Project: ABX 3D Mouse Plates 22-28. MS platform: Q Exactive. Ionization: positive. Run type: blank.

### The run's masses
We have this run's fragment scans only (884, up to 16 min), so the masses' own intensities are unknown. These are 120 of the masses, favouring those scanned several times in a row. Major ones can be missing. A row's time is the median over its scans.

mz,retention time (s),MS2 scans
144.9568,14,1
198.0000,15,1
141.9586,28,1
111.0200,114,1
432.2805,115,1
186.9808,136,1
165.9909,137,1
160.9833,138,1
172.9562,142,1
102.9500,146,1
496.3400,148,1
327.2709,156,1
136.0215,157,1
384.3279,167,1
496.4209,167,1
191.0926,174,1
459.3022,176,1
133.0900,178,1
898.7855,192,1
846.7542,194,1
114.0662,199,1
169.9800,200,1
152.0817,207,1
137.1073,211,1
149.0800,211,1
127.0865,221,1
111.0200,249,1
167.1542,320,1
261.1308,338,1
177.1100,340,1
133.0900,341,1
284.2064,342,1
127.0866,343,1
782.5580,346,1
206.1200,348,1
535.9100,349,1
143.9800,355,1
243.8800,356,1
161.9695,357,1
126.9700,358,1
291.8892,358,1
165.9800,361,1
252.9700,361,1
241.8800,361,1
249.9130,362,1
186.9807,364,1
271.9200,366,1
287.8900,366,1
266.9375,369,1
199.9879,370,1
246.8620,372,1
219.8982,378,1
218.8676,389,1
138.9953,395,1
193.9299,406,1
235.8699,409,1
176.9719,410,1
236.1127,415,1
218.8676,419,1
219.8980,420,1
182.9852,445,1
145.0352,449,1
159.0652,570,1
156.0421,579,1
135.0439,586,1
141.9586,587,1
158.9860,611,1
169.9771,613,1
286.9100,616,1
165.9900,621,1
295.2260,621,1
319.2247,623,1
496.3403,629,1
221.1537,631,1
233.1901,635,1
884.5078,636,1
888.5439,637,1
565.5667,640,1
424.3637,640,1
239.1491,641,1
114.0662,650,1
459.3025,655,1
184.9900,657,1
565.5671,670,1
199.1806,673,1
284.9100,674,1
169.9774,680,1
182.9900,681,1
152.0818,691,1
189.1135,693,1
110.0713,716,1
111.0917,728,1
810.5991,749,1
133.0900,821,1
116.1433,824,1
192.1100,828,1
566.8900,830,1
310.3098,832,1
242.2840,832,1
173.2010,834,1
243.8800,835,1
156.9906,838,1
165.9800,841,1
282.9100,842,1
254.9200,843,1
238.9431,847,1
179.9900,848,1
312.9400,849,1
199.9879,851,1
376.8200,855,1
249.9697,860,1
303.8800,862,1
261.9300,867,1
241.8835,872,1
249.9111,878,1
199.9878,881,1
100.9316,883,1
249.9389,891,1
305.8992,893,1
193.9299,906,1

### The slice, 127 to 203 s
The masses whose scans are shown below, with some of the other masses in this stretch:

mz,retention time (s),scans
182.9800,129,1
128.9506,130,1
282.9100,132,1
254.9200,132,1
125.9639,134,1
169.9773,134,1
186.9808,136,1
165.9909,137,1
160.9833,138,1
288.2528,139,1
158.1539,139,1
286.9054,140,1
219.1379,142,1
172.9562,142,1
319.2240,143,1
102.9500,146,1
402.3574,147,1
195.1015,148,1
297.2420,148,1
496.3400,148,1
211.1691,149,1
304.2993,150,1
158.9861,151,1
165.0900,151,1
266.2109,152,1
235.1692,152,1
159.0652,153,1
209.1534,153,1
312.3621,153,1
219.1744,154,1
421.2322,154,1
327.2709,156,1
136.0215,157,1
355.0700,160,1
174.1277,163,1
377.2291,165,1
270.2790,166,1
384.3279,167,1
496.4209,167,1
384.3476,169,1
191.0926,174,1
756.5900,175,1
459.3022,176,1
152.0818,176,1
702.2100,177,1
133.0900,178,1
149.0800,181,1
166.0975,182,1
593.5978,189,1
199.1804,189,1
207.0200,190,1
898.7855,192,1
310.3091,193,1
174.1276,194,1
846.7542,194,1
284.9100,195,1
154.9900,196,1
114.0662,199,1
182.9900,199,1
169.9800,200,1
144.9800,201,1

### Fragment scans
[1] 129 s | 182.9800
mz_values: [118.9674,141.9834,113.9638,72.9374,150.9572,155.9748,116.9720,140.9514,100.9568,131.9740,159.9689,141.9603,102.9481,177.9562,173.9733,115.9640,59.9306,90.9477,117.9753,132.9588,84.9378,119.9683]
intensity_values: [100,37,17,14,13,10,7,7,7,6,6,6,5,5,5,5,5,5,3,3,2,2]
Reads as inorganic or metal-containing ion. (p = 0.80)

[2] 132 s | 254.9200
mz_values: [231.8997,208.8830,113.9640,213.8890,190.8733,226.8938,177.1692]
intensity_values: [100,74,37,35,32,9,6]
Reads as inorganic or metal-containing ion. (p = 0.80)

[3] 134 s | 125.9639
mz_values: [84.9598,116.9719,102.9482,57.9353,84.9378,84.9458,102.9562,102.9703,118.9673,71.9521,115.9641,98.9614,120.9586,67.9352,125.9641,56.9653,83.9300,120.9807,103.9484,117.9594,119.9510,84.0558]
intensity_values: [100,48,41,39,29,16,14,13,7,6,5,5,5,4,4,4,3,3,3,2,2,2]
Reads as inorganic or metal-containing ion. (p = 0.80)

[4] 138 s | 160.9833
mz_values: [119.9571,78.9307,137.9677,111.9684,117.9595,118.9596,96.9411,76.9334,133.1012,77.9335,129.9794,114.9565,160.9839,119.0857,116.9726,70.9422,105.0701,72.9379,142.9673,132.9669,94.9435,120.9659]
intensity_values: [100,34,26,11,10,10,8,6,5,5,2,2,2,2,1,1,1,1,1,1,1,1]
Reads as inorganic or metal-containing ion. (p = 0.80)

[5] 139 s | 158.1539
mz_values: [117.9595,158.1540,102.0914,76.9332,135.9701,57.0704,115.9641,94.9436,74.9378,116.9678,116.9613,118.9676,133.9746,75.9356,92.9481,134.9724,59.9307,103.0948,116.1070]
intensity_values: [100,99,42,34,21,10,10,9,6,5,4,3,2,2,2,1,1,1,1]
Best ion formula, uncertain: C9H20NO+. Some main peaks are unassigned, so the spectrum may be mixed.

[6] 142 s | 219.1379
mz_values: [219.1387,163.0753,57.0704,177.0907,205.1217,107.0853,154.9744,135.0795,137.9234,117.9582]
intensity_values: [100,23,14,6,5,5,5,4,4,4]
Ion C14H19O2+, likely [M+H]+ of C14H18O2; structure open. (p = 0.73).
Assigned peaks:
- 57.0704 C4H9+
- 107.0853 C8H11+
- 135.0795 C9H11O+
- 163.0753 C10H11O2+
- 177.0907 C11H13O2+
- 205.1217 C13H17O2+
- 219.1387 C14H19O2+ precursor

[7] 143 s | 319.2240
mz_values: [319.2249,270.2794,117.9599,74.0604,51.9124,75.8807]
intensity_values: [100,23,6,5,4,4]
The ion is C18H32NaO3+. This ion alone may not settle the call.

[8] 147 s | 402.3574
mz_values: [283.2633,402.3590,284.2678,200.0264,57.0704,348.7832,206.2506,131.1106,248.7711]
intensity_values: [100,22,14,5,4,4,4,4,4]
Best ion formula, uncertain: C23H48NO4+. (p = 0.68).
Assigned peaks:
- 57.0704 C4H9+
- 283.2633 C18H35O2+
- 402.3590 C23H48NO4+ precursor

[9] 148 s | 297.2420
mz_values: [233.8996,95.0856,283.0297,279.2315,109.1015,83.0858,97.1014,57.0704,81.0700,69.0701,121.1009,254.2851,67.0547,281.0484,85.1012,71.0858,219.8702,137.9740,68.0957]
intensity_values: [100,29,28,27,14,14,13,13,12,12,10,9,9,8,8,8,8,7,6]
The ion is C18H33O3+. (p = 0.98).
Assigned peaks:
- 57.0704 C4H9+
- 67.0547 C5H7+
- 69.0701 C5H9+
- 71.0858 C5H11+
- 81.0700 C6H9+
- 83.0858 C6H11+
- 85.1012 C6H13+
- 95.0856 C7H11+
- 97.1014 C7H13+
- 109.1015 C8H13+
- 121.1009 C9H13+
- 279.2315 C18H31O2+

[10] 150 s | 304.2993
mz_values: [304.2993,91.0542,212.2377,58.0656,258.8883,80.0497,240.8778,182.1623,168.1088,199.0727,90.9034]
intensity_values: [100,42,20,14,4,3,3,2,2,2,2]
Tentatively Benzododecinium, CCCCCCCCCCCC[N+](C)(C)Cc1ccccc1 or a related isomer (C21H38N, [M]+). (p = 0.63).
Assigned peaks:
- 58.0656 C3H8N+
- 80.0497 C5H6N+
- 91.0542 C7H7+
- 212.2377 C14H30N+
- 304.2993 C21H38N+ precursor

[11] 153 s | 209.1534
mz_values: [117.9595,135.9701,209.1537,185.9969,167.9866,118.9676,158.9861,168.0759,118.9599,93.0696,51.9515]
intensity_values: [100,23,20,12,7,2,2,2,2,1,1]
Best ion formula, uncertain: C13H21O2+. This ion alone may not settle the call. Some main peaks are unassigned, so the spectrum may be mixed.

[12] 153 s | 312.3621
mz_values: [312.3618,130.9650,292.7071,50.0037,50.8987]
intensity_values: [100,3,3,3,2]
Best ion formula, uncertain: C21H46N+.

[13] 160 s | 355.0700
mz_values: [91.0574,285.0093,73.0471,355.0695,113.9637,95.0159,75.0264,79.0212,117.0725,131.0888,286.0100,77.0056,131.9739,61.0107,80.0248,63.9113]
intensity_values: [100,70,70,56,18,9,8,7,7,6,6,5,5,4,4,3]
Reads as siloxane background ion. (p = 0.95)

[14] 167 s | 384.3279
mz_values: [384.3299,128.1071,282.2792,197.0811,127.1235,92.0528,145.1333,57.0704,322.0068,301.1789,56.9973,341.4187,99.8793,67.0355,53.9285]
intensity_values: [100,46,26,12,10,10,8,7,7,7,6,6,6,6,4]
Candidate ion formulas, none certain: C26H42NO+, score 0.19.

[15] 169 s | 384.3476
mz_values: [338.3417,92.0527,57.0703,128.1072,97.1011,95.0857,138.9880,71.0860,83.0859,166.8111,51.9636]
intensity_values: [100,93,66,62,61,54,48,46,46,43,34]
Ion C23H46NO3+, likely [M+H]+ of C23H45NO3; structure open. (p = 0.74).
Structure candidates for C23H45NO3 [M+H]+, most likely first:
- Serinolamide A, CCCCCCCCCCCCCC=CCCC(=O)N(C)C(CO)COC (0.43)
- not listed (0.57)
Assigned peaks:
- 57.0703 C4H9+
- 71.0860 C5H11+
- 83.0859 C6H11+
- 95.0857 C7H11+
- 97.1011 C7H13+
- 128.1072 C7H14NO+
- 338.3417 C22H44NO+

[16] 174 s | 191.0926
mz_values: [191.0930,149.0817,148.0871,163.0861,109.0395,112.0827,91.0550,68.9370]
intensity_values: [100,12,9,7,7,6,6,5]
Ion C9H11N4O+, likely [M+H]+ of C9H10N4O; structure open. (p = 0.78).
Structure candidates for C9H10N4O [M+H]+, most likely first:
- bis(2-methylimidazol-1-yl)methanone, Cc1nccn1C(=O)n1ccnc1C (0.20)
- not listed (0.80)
Assigned peaks:
- 91.0550 C7H7+
- 109.0395 C5H5N2O+
- 148.0871 C8H10N3+
- 149.0817 C7H9N4+
- 191.0930 C9H11N4O+ precursor

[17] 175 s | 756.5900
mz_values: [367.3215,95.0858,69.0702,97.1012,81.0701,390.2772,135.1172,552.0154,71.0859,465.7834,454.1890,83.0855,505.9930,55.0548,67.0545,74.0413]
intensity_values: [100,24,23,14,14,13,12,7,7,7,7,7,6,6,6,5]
Ion C43H83NO7P+, likely [M+H]+ of C43H82NO7P; structure open. (p = 0.89).
Assigned peaks:
- 55.0548 C4H7+
- 67.0545 C5H7+
- 69.0702 C5H9+
- 71.0859 C5H11+
- 81.0701 C6H9+
- 83.0855 C6H11+
- 95.0858 C7H11+
- 97.1012 C7H13+
- 135.1172 C10H15+
- 367.3215 C23H43O3+

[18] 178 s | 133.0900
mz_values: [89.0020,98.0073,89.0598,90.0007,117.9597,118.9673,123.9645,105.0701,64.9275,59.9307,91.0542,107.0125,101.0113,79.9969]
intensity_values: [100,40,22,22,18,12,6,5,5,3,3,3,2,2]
Unknown.

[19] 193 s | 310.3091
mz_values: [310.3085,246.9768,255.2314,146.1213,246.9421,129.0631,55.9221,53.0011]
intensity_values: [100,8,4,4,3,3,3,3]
The ion is C20H40NO+. May be an in-source fragment.

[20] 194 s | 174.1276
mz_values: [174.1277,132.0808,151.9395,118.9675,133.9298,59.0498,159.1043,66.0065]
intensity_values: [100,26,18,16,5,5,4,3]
Ion C12H16N+, likely [M+H]+ of C12H15N; structure open.

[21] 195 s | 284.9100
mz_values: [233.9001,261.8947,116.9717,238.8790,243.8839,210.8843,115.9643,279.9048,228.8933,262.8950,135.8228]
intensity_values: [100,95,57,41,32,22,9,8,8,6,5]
Reads as inorganic or metal-containing ion. (p = 0.80)

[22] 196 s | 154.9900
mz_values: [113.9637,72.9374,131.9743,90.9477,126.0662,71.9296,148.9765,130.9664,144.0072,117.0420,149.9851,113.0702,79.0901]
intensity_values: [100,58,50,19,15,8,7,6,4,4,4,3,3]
Reads as inorganic or metal-containing ion. (p = 0.80)

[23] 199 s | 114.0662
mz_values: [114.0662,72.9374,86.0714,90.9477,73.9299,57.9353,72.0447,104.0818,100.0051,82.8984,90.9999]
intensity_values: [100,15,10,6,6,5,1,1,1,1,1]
The ion is C4H8N3O+.

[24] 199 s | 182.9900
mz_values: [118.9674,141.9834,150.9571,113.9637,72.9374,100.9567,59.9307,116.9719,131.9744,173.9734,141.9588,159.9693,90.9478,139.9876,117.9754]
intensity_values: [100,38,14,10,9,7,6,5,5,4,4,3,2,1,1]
Reads as inorganic or metal-containing ion. (p = 0.80)

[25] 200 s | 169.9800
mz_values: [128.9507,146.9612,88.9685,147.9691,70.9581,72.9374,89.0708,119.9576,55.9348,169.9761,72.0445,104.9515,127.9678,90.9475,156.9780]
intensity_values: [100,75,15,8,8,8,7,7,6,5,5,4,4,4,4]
Reads as inorganic or metal-containing ion. (p = 0.80)

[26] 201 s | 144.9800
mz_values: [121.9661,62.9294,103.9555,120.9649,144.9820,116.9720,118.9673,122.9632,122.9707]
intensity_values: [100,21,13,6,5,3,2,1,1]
Reads as inorganic or metal-containing ion. (p = 0.80)

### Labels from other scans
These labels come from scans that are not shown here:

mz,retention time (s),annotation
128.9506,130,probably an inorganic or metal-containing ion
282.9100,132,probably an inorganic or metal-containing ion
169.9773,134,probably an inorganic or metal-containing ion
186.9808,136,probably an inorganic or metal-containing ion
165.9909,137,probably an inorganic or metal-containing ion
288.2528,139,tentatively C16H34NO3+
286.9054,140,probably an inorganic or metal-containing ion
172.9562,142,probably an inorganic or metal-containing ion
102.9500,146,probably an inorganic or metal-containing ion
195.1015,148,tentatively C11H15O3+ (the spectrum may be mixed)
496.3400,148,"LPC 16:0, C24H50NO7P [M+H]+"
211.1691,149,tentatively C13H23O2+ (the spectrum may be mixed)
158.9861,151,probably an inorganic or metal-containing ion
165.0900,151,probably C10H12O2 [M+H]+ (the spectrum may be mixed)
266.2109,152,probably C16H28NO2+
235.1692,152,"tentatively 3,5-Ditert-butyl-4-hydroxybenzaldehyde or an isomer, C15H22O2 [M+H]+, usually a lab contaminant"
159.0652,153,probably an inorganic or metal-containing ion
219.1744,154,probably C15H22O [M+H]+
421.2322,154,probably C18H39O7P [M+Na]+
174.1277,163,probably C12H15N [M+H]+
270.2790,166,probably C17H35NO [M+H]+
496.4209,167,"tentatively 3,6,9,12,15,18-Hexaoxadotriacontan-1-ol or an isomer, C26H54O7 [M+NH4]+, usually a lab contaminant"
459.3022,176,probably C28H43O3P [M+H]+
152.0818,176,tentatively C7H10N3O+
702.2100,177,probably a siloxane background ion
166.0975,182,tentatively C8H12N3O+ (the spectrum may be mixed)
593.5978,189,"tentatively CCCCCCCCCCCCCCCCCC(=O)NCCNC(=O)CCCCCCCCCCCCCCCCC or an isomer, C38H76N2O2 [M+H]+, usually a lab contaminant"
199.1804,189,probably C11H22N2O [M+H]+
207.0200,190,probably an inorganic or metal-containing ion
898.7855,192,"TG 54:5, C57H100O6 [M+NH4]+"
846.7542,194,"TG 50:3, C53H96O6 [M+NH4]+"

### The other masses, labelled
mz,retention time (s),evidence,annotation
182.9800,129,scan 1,probably an inorganic or metal-containing ion
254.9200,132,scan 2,probably an inorganic or metal-containing ion
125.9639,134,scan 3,probably an inorganic or metal-containing ion
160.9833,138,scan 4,probably an inorganic or metal-containing ion
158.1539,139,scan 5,tentatively C9H20NO+ (the spectrum may be mixed)
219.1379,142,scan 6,probably C14H18O2 [M+H]+
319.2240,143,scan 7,probably C18H32NaO3+
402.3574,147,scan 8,tentatively C23H48NO4+
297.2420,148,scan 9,C18H33O3+
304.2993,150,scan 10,"tentatively Benzododecinium or an isomer, C21H38N [M]+, usually a lab contaminant"
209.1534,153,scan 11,tentatively C13H21O2+ (the spectrum may be mixed)
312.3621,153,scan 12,tentatively C21H46N+
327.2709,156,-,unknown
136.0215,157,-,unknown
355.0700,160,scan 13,probably a siloxane background ion
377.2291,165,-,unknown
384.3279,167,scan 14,unknown
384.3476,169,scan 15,probably C23H45NO3 [M+H]+
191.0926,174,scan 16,probably C9H10N4O [M+H]+
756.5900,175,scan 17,probably C43H82NO7P [M+H]+
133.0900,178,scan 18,unknown
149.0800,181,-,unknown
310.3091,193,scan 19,probably C20H40NO+
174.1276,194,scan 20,probably C12H15N [M+H]+
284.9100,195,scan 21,probably an inorganic or metal-containing ion
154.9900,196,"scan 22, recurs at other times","probably an inorganic or metal-containing ion (perhaps background, or a peak's tail)"
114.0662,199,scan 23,probably C4H8N3O+
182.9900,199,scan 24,probably an inorganic or metal-containing ion
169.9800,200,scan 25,probably an inorganic or metal-containing ion
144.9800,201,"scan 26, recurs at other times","probably an inorganic or metal-containing ion (perhaps background, or a peak's tail)"